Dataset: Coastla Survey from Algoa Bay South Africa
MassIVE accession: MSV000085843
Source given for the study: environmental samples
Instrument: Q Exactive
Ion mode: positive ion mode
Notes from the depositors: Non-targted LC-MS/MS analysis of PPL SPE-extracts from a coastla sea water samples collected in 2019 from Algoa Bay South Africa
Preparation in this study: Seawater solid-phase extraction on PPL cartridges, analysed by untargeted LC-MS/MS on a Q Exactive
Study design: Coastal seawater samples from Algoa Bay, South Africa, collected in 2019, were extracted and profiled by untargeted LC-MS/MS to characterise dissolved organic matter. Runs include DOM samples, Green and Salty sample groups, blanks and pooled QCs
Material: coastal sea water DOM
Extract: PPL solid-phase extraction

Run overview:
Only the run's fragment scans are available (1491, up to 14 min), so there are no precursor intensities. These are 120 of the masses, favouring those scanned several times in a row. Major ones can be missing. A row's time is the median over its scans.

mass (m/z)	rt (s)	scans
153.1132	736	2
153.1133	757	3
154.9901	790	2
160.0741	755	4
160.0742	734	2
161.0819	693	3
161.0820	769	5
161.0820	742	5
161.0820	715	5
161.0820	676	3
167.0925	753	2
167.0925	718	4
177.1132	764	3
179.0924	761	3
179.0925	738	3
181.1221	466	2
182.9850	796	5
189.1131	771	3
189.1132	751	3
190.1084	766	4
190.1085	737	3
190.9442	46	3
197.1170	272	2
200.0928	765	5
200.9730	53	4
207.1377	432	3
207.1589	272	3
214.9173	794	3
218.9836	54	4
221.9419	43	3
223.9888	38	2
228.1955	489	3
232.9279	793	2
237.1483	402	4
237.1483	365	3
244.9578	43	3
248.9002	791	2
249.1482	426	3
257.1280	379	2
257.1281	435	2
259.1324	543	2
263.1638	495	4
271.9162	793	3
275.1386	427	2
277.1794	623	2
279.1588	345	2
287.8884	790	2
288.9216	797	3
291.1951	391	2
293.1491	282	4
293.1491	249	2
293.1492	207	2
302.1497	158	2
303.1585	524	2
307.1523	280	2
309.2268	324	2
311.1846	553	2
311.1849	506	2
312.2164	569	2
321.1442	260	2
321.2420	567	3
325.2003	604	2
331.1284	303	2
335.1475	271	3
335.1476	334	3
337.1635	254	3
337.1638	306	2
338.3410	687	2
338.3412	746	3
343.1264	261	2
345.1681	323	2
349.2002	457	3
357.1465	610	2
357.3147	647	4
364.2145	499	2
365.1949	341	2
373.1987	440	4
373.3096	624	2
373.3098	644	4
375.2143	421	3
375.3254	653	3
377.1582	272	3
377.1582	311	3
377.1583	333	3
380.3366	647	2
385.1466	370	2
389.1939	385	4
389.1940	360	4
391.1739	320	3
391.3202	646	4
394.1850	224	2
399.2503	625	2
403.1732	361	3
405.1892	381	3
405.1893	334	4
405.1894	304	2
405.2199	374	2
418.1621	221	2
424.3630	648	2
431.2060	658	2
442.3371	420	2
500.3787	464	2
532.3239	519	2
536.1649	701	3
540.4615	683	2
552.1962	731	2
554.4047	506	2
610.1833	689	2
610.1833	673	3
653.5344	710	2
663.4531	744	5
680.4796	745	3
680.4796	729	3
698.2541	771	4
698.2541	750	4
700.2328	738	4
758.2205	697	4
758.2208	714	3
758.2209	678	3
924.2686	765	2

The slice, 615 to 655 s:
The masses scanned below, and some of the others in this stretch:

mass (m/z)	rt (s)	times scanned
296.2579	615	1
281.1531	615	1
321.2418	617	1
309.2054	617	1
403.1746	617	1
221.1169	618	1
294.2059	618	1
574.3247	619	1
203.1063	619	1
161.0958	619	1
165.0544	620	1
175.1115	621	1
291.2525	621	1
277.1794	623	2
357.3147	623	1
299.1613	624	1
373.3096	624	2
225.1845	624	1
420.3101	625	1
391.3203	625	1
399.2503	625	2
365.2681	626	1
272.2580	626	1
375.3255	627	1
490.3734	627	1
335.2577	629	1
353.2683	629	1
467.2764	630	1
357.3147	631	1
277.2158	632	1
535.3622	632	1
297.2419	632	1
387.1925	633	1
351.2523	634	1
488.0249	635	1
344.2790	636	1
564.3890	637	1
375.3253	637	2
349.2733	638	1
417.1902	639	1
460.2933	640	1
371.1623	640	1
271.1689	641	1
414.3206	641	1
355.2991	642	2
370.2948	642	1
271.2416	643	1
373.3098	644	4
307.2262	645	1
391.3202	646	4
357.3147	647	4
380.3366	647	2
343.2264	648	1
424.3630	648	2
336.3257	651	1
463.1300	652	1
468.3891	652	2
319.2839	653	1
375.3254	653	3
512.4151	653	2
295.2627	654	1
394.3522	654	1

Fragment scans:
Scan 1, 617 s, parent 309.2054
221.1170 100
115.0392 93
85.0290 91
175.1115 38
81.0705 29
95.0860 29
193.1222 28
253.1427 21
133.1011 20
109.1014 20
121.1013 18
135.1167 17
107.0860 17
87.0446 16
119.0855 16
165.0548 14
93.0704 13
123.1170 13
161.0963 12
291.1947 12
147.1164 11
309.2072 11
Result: Ion formula C18H29O4+; adduct and structure open.
Assigned peaks:
  309.2072: C18H29O4+ (precursor)
  221.1170: C13H17O3+
  193.1222: C12H17O2+
  175.1115: C12H15O+
  165.0548: C9H9O3+
  161.0963: C11H13O+
  147.1164: C11H15+
  135.1167: C10H15+
  123.1170: C9H15+
  119.0855: C9H11+
  115.0392: C5H7O3+
  109.1014: C8H13+
  107.0860: C8H11+
  95.0860: C7H11+
  93.0704: C7H9+
  87.0446: C4H7O2+
  85.0290: C4H5O2+
  81.0705: C6H9+

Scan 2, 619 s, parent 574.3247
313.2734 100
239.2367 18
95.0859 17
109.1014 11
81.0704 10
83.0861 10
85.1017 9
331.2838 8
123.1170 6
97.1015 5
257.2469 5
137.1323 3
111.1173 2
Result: A weak lead: SQMG 16:0, C25H48O11S, [M+NH4]+.
Assigned peaks:
  331.2838: C19H39O4+
  313.2734: C19H37O3+
  239.2367: C16H31O+
  123.1170: C9H15+
  109.1014: C8H13+
  97.1015: C7H13+
  95.0859: C7H11+
  85.1017: C6H13+
  83.0861: C6H11+
  81.0704: C6H9+

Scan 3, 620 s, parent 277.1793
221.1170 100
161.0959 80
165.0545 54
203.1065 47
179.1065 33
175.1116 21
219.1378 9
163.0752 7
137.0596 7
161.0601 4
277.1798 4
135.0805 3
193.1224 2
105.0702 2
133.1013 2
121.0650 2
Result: Ion formula C17H25O3+; adduct and structure open.
Assigned peaks:
  277.1798: C17H25O3+ (precursor)
  221.1170: C13H17O3+
  219.1378: C14H19O2+
  203.1065: C13H15O2+
  179.1065: C11H15O2+
  175.1116: C12H15O+
  165.0545: C9H9O3+
  163.0752: C10H11O2+
  161.0959: C11H13O+
  161.0601: C10H9O2+
  137.0596: C8H9O2+

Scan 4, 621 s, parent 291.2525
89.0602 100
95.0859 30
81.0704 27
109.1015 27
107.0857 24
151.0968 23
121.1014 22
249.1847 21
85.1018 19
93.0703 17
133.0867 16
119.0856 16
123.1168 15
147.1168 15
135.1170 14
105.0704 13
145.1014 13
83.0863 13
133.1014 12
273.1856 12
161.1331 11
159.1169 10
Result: Ion formula probably C16H35O4+. This spectrum alone may not be enough to confirm it.
Structure candidates for C16H34O4 [M+H]+, most likely first:
  2-[2-(2-decoxyethoxy)ethoxy]ethanol, CCCCCCCCCCOCCOCCOCCO: 26%
  2-[2-(2-decan-2-yloxyethoxy)ethoxy]ethanol, CCCCCCCCC(C)OCCOCCOCCO: 8%
  not listed: 66%
Assigned peaks:
  151.0968: C6H15O4+
  147.1168: C11H15+
  135.1170: C10H15+
  123.1168: C9H15+
  119.0856: C9H11+
  109.1015: C8H13+
  107.0857: C8H11+
  105.0704: C8H9+
  95.0859: C7H11+
  93.0703: C7H9+
  85.1018: C6H13+
  83.0863: C6H11+
  81.0704: C6H9+

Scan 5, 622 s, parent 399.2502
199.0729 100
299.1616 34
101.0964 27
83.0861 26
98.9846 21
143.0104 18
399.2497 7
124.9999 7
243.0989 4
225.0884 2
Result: Putatively Tri(butoxyethyl)phosphate (C18H39O7P, [M+H]+): CCCCOCCOP(=O)(OCCOCCCC)OCCOCCCC No standard was run, so an isomer is possible. Belongs to Organic phosphoric acids and derivatives.
Assigned peaks:
  399.2497: C18H40O7P+ (precursor)
  299.1616: C12H28O6P+
  243.0989: C8H20O6P+
  225.0884: C8H18O5P+
  199.0729: C6H16O5P+
  143.0104: C2H8O5P+
  124.9999: C2H6O4P+
  101.0964: C6H13O+
  98.9846: H4O4P+
  83.0861: C6H11+

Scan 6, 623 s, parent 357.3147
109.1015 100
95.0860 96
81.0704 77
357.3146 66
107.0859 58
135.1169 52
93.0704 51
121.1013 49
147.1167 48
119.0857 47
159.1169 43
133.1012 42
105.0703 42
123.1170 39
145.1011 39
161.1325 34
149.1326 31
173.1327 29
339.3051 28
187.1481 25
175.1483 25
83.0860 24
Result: Ion formula C25H41O+; adduct and structure open.
Assigned peaks:
  357.3146: C25H41O+ (precursor)
  339.3051: C25H39+
  187.1481: C14H19+
  175.1483: C13H19+
  173.1327: C13H17+
  161.1325: C12H17+
  159.1169: C12H15+
  149.1326: C11H17+
  147.1167: C11H15+
  135.1169: C10H15+
  123.1170: C9H15+
  119.0857: C9H11+
  109.1015: C8H13+
  107.0859: C8H11+
  105.0703: C8H9+
  95.0860: C7H11+
  93.0704: C7H9+
  83.0860: C6H11+
  81.0704: C6H9+

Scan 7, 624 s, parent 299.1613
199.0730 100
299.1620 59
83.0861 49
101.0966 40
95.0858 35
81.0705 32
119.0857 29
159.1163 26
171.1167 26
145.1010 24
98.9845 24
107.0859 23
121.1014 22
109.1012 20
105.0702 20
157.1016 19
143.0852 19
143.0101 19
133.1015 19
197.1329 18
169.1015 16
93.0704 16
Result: C17H24NaO3+; most likely C17H24O3 as [M+Na]+. No structure assigned. Another ion of the same compound would help confirm this.
Assigned peaks:
  299.1620: C17H24NaO3+ (precursor)
  199.0730: C11H12NaO2+
  197.1329: C15H17+
  171.1167: C13H15+
  169.1015: C13H13+
  159.1163: C12H15+
  157.1016: C12H13+
  143.0852: C11H11+
  143.0101: C7H4NaO2+
  119.0857: C9H11+
  109.1012: C8H13+
  107.0859: C8H11+
  105.0702: C8H9+
  101.0966: C6H13O+
  95.0858: C7H11+
  93.0704: C7H9+
  83.0861: C6H11+
  81.0705: C6H9+

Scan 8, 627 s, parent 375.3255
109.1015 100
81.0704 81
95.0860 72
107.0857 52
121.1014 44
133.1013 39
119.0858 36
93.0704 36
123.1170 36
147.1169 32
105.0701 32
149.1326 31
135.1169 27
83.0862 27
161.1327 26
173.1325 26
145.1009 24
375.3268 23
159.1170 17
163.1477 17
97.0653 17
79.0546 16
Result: Ion formula C25H43O2+; adduct and structure open.
Assigned peaks:
  375.3268: C25H43O2+ (precursor)
  173.1325: C13H17+
  163.1477: C12H19+
  161.1327: C12H17+
  159.1170: C12H15+
  149.1326: C11H17+
  147.1169: C11H15+
  135.1169: C10H15+
  123.1170: C9H15+
  119.0858: C9H11+
  109.1015: C8H13+
  107.0857: C8H11+
  105.0701: C8H9+
  97.0653: C6H9O+
  95.0860: C7H11+
  93.0704: C7H9+
  83.0862: C6H11+
  81.0704: C6H9+
  79.0546: C6H7+

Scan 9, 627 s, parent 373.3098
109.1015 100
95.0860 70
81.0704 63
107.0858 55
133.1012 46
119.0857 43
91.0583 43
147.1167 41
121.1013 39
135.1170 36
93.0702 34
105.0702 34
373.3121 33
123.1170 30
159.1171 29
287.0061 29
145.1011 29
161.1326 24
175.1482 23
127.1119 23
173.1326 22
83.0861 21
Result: Ion formula C25H41O2+; adduct and structure open.
Assigned peaks:
  373.3121: C25H41O2+ (precursor)
  175.1482: C13H19+
  173.1326: C13H17+
  161.1326: C12H17+
  159.1171: C12H15+
  147.1167: C11H15+
  135.1170: C10H15+
  127.1119: C8H15O+
  123.1170: C9H15+
  119.0857: C9H11+
  109.1015: C8H13+
  107.0858: C8H11+
  105.0702: C8H9+
  95.0860: C7H11+
  93.0702: C7H9+
  83.0861: C6H11+
  81.0704: C6H9+

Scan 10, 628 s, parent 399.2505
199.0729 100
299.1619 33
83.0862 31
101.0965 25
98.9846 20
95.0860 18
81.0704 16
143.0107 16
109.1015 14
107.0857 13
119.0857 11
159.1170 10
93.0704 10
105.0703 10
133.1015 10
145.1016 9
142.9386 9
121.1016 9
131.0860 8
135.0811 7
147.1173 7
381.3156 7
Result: Likely Tri(butoxyethyl)phosphate, CCCCOCCOP(=O)(OCCOCCCC)OCCOCCCC (C18H39O7P, [M+H]+). Class: Organic phosphoric acids and derivatives.
Structure candidates for C18H39O7P [M+H]+, most likely first:
  Tri(butoxyethyl)phosphate, CCCCOCCOP(=O)(OCCOCCCC)OCCOCCCC: 82%
  not listed: 18%
Assigned peaks:
  299.1619: C12H28O6P+
  199.0729: C6H16O5P+
  159.1170: C12H15+
  147.1173: C11H15+
  143.0107: C2H8O5P+
  135.0811: C9H11O+
  131.0860: C10H11+
  119.0857: C9H11+
  109.1015: C8H13+
  107.0857: C8H11+
  105.0703: C8H9+
  101.0965: C6H13O+
  98.9846: H4O4P+
  95.0860: C7H11+
  93.0704: C7H9+
  83.0862: C6H11+
  81.0704: C6H9+

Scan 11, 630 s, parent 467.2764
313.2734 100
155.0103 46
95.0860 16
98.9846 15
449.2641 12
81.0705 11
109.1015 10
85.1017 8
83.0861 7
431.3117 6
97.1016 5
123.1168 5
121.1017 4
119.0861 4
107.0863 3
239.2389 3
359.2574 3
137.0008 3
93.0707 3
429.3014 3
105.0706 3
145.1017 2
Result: Ion formula probably C22H44O8P+.
Assigned peaks:
  313.2734: C19H37O3+
  155.0103: C3H8O5P+
  123.1168: C9H15+
  109.1015: C8H13+
  98.9846: H4O4P+
  97.1016: C7H13+
  95.0860: C7H11+
  85.1017: C6H13+
  83.0861: C6H11+
  81.0705: C6H9+

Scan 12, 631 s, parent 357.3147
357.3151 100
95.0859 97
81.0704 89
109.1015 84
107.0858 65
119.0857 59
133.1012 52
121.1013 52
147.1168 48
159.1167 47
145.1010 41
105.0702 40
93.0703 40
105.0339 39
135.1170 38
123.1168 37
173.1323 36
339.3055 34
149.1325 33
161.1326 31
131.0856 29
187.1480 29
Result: Ion formula C25H41O+; adduct and structure open.
Assigned peaks:
  357.3151: C25H41O+ (precursor)
  339.3055: C25H39+
  187.1480: C14H19+
  173.1323: C13H17+
  161.1326: C12H17+
  159.1167: C12H15+
  149.1325: C11H17+
  147.1168: C11H15+
  135.1170: C10H15+
  131.0856: C10H11+
  123.1168: C9H15+
  119.0857: C9H11+
  109.1015: C8H13+
  107.0858: C8H11+
  105.0702: C8H9+
  105.0339: C7H5O+
  95.0859: C7H11+
  93.0703: C7H9+
  81.0704: C6H9+

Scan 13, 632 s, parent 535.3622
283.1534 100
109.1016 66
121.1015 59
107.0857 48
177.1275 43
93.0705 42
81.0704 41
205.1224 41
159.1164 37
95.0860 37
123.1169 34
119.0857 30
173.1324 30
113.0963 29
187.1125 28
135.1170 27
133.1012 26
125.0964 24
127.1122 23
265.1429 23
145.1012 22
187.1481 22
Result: Ion formula C31H51O7+; adduct and structure open.
Assigned peaks:
  265.1429: C15H21O4+
  205.1224: C13H17O2+
  187.1481: C14H19+
  187.1125: C13H15O+
  177.1275: C12H17O+
  173.1324: C13H17+
  159.1164: C12H15+
  135.1170: C10H15+
  127.1122: C8H15O+
  125.0964: C8H13O+
  123.1169: C9H15+
  119.0857: C9H11+
  113.0963: C7H13O+
  109.1016: C8H13+
  107.0857: C8H11+
  95.0860: C7H11+
  93.0705: C7H9+
  81.0704: C6H9+

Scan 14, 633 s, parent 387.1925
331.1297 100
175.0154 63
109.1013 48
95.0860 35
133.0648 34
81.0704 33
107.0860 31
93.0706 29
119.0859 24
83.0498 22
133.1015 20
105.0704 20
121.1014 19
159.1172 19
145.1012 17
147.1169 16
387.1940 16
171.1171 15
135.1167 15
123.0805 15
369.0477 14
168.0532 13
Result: Ion formula probably C21H27N2O5+. A better scan would help confirm this.
Assigned peaks:
  387.1940: C21H27N2O5+ (precursor)
  331.1297: C17H19N2O5+
  171.1171: C13H15+
  168.0532: C7H8N2O3+•
  159.1172: C12H15+
  147.1169: C11H15+
  135.1167: C10H15+
  133.0648: C9H9O+
  123.0805: C8H11O+
  119.0859: C9H11+
  109.1013: C8H13+
  107.0860: C8H11+
  105.0704: C8H9+
  95.0860: C7H11+
  93.0706: C7H9+
  83.0498: C5H7O+
  81.0704: C6H9+

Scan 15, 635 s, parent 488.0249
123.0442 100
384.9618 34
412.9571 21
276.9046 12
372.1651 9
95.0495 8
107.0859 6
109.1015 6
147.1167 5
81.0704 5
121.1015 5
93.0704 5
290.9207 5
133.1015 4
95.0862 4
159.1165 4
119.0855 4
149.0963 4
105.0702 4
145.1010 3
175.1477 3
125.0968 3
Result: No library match. Formula: undetermined. Fragments with one fitting formula: 147.1167 C11H15+, 123.0442 C7H7O2+, 109.1015 C8H13+, 107.0859 C8H11+, 95.0495 C6H7O+.

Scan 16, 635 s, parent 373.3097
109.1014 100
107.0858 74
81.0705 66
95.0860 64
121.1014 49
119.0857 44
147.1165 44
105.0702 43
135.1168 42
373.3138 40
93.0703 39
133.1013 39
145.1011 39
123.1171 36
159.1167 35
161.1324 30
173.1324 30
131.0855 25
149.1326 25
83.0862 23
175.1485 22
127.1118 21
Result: Ion formula C25H41O2+; adduct and structure open.
Assigned peaks:
  373.3138: C25H41O2+ (precursor)
  175.1485: C13H19+
  173.1324: C13H17+
  161.1324: C12H17+
  159.1167: C12H15+
  149.1326: C11H17+
  147.1165: C11H15+
  135.1168: C10H15+
  131.0855: C10H11+
  127.1118: C8H15O+
  123.1171: C9H15+
  119.0857: C9H11+
  109.1014: C8H13+
  107.0858: C8H11+
  105.0702: C8H9+
  95.0860: C7H11+
  93.0703: C7H9+
  83.0862: C6H11+
  81.0705: C6H9+

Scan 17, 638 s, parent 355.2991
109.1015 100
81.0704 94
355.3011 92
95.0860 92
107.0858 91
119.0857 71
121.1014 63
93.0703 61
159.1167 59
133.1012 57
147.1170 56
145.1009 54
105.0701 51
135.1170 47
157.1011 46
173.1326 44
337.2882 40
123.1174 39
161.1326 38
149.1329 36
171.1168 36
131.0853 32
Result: Level 3: related to the [M+H-H2O]+ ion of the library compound, CC(C=O)=CCCC(C)C1CCC(C)C12CC=C(C)C(O)C2, with +C5H8 (+68.0626 Da). Ion formula C25H39O+. Treat the relationship as a lead only.
Assigned peaks:
  355.3011: C25H39O+ (precursor)
  173.1326: C13H17+
  171.1168: C13H15+
  161.1326: C12H17+
  159.1167: C12H15+
  157.1011: C12H13+
  149.1329: C11H17+
  147.1170: C11H15+
  135.1170: C10H15+
  131.0853: C10H11+
  123.1174: C9H15+
  119.0857: C9H11+
  109.1015: C8H13+
  107.0858: C8H11+
  105.0701: C8H9+
  95.0860: C7H11+
  93.0703: C7H9+
  81.0704: C6H9+

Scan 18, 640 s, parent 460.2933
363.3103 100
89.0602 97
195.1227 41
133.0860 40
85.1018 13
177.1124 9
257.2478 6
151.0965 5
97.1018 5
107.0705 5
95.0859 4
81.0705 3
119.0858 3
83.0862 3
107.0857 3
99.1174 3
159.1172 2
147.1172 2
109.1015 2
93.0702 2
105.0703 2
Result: [M+NH4]+ of C20H42O8S; probably CCCCCCCCCCCCOCCOCCOCCOCCOS(=O)(=O)O or a near isomer. Class: Organic sulfuric acids and derivatives.
Assigned peaks:
  363.3103: C20H43O5+
  257.2478: C16H33O2+
  195.1227: C8H19O5+
  177.1124: C8H17O4+
  151.0965: C6H15O4+
  107.0705: C4H11O3+
  97.1018: C7H13+
  95.0859: C7H11+
  89.0602: C4H9O2+
  85.1018: C6H13+

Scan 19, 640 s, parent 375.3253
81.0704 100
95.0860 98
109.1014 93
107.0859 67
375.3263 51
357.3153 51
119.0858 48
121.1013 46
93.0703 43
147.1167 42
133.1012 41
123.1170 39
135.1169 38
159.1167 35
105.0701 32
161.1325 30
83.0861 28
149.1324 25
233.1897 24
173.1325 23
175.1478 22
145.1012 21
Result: Ion formula C25H43O2+; adduct and structure open.
Assigned peaks:
  375.3263: C25H43O2+ (precursor)
  357.3153: C25H41O+
  233.1897: C16H25O+
  175.1478: C13H19+
  173.1325: C13H17+
  161.1325: C12H17+
  159.1167: C12H15+
  149.1324: C11H17+
  147.1167: C11H15+
  135.1169: C10H15+
  123.1170: C9H15+
  119.0858: C9H11+
  109.1014: C8H13+
  107.0859: C8H11+
  105.0701: C8H9+
  95.0860: C7H11+
  93.0703: C7H9+
  83.0861: C6H11+
  81.0704: C6H9+

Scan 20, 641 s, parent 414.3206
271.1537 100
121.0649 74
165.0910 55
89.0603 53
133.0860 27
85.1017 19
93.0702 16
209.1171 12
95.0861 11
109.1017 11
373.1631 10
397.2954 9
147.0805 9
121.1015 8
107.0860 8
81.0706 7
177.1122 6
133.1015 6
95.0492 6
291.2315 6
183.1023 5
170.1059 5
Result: C23H44NO5+; most likely C23H40O5 as [M+NH4]+. No structure assigned.
Assigned peaks:
  397.2954: C23H41O5+
  271.1537: C14H23O5+
  209.1171: C12H17O3+
  183.1023: C10H15O3+
  165.0910: C10H13O2+
  147.0805: C10H11O+
  121.0649: C8H9O+
  109.1017: C8H13+
  107.0860: C8H11+
  95.0861: C7H11+
  95.0492: C6H7O+
  93.0702: C7H9+
  85.1017: C6H13+
  81.0706: C6H9+

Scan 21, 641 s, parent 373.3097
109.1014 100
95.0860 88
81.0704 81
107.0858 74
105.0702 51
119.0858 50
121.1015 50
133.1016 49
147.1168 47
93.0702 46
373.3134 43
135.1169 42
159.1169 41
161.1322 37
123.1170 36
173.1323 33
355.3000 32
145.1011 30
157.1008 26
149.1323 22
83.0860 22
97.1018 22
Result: Ion formula C25H41O2+; adduct and structure open.
Assigned peaks:
  373.3134: C25H41O2+ (precursor)
  355.3000: C25H39O+
  173.1323: C13H17+
  161.1322: C12H17+
  159.1169: C12H15+
  157.1008: C12H13+
  149.1323: C11H17+
  147.1168: C11H15+
  135.1169: C10H15+
  123.1170: C9H15+
  119.0858: C9H11+
  109.1014: C8H13+
  107.0858: C8H11+
  105.0702: C8H9+
  97.1018: C7H13+
  95.0860: C7H11+
  93.0702: C7H9+
  83.0860: C6H11+
  81.0704: C6H9+

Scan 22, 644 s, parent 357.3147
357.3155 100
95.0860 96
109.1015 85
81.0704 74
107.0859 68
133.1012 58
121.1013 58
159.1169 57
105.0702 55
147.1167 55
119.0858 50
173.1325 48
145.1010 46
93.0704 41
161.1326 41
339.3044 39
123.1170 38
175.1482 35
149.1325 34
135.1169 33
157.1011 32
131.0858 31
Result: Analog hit: 22R-hydroxycholesterol (LMST01010086) | CC(C)CCC(O)C(C)C1CCC2C3CC=C4CC(O)CCC4(C)C3CCC12C | [M+H-H2O]+ | delta -28.0313 | -C2H4. That gives C25H41O+. The formula is firmer than the structure.
Assigned peaks:
  357.3155: C25H41O+ (precursor)
  339.3044: C25H39+
  175.1482: C13H19+
  173.1325: C13H17+
  161.1326: C12H17+
  159.1169: C12H15+
  157.1011: C12H13+
  149.1325: C11H17+
  147.1167: C11H15+
  135.1169: C10H15+
  131.0858: C10H11+
  123.1170: C9H15+
  119.0858: C9H11+
  109.1015: C8H13+
  107.0859: C8H11+
  105.0702: C8H9+
  95.0860: C7H11+
  93.0704: C7H9+
  81.0704: C6H9+

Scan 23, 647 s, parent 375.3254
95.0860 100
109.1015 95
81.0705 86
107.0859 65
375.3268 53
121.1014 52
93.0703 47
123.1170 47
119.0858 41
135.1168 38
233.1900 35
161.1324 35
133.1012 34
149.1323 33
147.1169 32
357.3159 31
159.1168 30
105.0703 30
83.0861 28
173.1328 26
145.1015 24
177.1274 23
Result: Ion formula C25H43O2+; adduct and structure open.
Assigned peaks:
  375.3268: C25H43O2+ (precursor)
  357.3159: C25H41O+
  233.1900: C16H25O+
  177.1274: C12H17O+
  173.1328: C13H17+
  161.1324: C12H17+
  159.1168: C12H15+
  149.1323: C11H17+
  147.1169: C11H15+
  135.1168: C10H15+
  123.1170: C9H15+
  119.0858: C9H11+
  109.1015: C8H13+
  107.0859: C8H11+
  105.0703: C8H9+
  95.0860: C7H11+
  93.0703: C7H9+
  83.0861: C6H11+
  81.0705: C6H9+

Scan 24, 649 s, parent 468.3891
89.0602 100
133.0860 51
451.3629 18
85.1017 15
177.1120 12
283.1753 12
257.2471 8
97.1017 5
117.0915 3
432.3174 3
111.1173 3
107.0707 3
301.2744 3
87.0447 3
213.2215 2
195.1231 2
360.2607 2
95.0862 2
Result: C24H54NO7+; most likely C24H50O7 as [M+NH4]+. No structure assigned. Class: Organooxygen compounds.
Structure candidates for C24H50O7 [M+NH4]+, most likely first:
  Hexaethylene glycol monododecyl ether, CCCCCCCCCCCCOCCOCCOCCOCCOCCOCCO: 38%
  CCCCCCCCCCC(C)OCCOCCOCCOCCOCCOCCO (in silico): 5%
  not listed: 57%
Assigned peaks:
  451.3629: C24H51O7+
  283.1753: C12H27O7+
  257.2471: C16H33O2+
  97.1017: C7H13+
  85.1017: C6H13+

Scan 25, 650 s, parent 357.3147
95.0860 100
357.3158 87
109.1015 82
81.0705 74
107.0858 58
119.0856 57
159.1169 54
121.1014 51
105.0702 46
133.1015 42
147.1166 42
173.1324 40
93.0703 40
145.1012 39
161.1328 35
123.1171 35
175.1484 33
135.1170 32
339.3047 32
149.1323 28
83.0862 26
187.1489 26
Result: Ion formula C25H41O+; adduct and structure open.
Assigned peaks:
  357.3158: C25H41O+ (precursor)
  339.3047: C25H39+
  187.1489: C14H19+
  175.1484: C13H19+
  173.1324: C13H17+
  161.1328: C12H17+
  159.1169: C12H15+
  149.1323: C11H17+
  147.1166: C11H15+
  135.1170: C10H15+
  123.1171: C9H15+
  119.0856: C9H11+
  109.1015: C8H13+
  107.0858: C8H11+
  105.0702: C8H9+
  95.0860: C7H11+
  93.0703: C7H9+
  83.0862: C6H11+
  81.0705: C6H9+

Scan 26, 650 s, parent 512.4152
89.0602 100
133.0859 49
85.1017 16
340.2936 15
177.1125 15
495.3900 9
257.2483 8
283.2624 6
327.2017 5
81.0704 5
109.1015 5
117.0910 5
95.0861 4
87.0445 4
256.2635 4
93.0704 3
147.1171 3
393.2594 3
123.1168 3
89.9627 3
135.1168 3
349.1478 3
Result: [M+NH4]+ of C26H54O8; a weak lead is Dodecylheptaglycol, CCCCCCCCCCCCOCCOCCOCCOCCOCCOCCOCCO or something close to it.
Assigned peaks:
  495.3900: C26H55O8+
  327.2017: C14H31O8+
  257.2483: C16H33O2+
  256.2635: C16H34NO+
  177.1125: C8H17O4+
  117.0910: C6H13O2+
  109.1015: C8H13+
  95.0861: C7H11+
  89.0602: C4H9O2+
  87.0445: C4H7O2+
  85.1017: C6H13+
  81.0704: C6H9+

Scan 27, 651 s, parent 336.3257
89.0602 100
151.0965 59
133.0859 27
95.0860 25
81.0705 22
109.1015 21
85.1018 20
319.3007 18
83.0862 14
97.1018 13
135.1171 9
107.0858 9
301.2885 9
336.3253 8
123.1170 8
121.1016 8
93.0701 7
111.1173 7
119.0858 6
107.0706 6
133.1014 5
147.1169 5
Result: Ion formula probably C22H42NO+. A better scan would help confirm this. Some main peaks are unassigned, so the spectrum may be mixed.

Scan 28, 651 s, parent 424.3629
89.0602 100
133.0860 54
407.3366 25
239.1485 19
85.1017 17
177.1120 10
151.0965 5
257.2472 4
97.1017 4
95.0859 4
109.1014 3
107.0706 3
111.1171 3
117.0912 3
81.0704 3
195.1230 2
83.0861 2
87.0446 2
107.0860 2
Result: [M+NH4]+ of C22H46O6; probably Laureth-5, CCCCCCCCCCCCOCCOCCOCCOCCOCCO or a near isomer. Class: Organooxygen compounds.
Assigned peaks:
  407.3366: C22H47O6+
  239.1485: C10H23O6+
  151.0965: C6H15O4+
  85.1017: C6H13+

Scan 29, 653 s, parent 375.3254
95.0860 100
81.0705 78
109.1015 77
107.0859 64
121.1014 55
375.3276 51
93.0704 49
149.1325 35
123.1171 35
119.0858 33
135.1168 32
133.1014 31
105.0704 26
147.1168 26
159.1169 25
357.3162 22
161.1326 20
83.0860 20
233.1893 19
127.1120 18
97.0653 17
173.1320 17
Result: Ion formula C25H43O2+; adduct and structure open.
Assigned peaks:
  375.3276: C25H43O2+ (precursor)
  357.3162: C25H41O+
  173.1320: C13H17+
  161.1326: C12H17+
  159.1169: C12H15+
  149.1325: C11H17+
  147.1168: C11H15+
  135.1168: C10H15+
  127.1120: C8H15O+
  123.1171: C9H15+
  119.0858: C9H11+
  109.1015: C8H13+
  107.0859: C8H11+
  105.0704: C8H9+
  97.0653: C6H9O+
  95.0860: C7H11+
  93.0704: C7H9+
  83.0860: C6H11+
  81.0705: C6H9+

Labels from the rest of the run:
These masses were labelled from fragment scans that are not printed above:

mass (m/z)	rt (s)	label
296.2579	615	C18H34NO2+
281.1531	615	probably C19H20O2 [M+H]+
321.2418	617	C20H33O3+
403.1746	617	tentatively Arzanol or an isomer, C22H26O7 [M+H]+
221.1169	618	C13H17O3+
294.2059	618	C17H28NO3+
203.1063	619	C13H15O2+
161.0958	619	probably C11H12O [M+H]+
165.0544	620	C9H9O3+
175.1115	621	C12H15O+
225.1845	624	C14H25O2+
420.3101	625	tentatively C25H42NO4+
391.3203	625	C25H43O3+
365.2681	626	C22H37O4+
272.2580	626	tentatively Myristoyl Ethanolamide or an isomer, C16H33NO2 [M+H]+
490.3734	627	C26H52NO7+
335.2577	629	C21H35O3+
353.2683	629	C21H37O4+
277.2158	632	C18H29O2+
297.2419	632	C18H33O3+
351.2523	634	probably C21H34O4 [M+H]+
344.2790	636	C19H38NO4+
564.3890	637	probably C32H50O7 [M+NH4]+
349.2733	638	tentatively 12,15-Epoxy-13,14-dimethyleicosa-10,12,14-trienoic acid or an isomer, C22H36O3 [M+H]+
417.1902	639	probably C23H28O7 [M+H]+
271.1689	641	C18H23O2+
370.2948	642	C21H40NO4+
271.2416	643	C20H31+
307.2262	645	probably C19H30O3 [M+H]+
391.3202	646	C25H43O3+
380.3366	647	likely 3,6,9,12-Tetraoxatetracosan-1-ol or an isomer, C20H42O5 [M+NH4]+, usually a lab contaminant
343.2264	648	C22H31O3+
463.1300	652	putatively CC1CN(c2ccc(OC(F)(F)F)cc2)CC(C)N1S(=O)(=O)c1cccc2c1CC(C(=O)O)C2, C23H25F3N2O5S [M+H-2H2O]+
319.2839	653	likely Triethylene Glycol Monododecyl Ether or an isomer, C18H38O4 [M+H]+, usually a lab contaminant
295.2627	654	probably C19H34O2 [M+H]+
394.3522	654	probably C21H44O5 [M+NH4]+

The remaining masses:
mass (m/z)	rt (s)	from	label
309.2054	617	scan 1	C18H29O4+
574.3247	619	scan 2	tentatively SQMG 16:0, C25H48O11S [M+NH4]+
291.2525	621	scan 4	tentatively C16H35O4+
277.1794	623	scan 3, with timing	probably [M+H]+ of the molecule that gives 299.1613 (C17H24O3)
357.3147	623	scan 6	C25H41O+
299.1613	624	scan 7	probably C17H24O3 [M+Na]+
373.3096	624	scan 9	C25H41O2+
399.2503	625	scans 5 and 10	putatively Tri(butoxyethyl)phosphate, C18H39O7P [M+H]+, usually a lab contaminant
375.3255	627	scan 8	C25H43O2+
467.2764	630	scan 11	tentatively C22H44O8P+
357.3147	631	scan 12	C25H41O+
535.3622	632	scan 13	C31H51O7+
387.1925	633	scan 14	tentatively C21H27N2O5+
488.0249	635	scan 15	unlabelled
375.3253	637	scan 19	C25H43O2+
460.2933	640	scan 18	likely CCCCCCCCCCCCOCCOCCOCCOCCOS(=O)(=O)O or an isomer, C20H42O8S [M+NH4]+, usually a lab contaminant
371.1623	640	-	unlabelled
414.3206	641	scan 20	probably C23H40O5 [M+NH4]+
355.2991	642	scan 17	C25H39O+
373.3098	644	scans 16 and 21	C25H41O2+
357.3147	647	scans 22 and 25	C25H41O+
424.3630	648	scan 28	likely Laureth-5 or an isomer, C22H46O6 [M+NH4]+, usually a lab contaminant
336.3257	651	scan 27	tentatively C22H42NO+ (the spectrum may be mixed)
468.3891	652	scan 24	probably C24H50O7 [M+NH4]+, in a PEG-type series, so probably a contaminant
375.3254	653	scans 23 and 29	C25H43O2+
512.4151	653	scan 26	tentatively Dodecylheptaglycol or an isomer, C26H54O8 [M+NH4]+, usually a lab contaminant

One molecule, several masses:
- At 624 s, 2 masses probably come from one molecule, C17H24O3: 299.1613 [M+Na]+ and 277.1794 [M+H]+.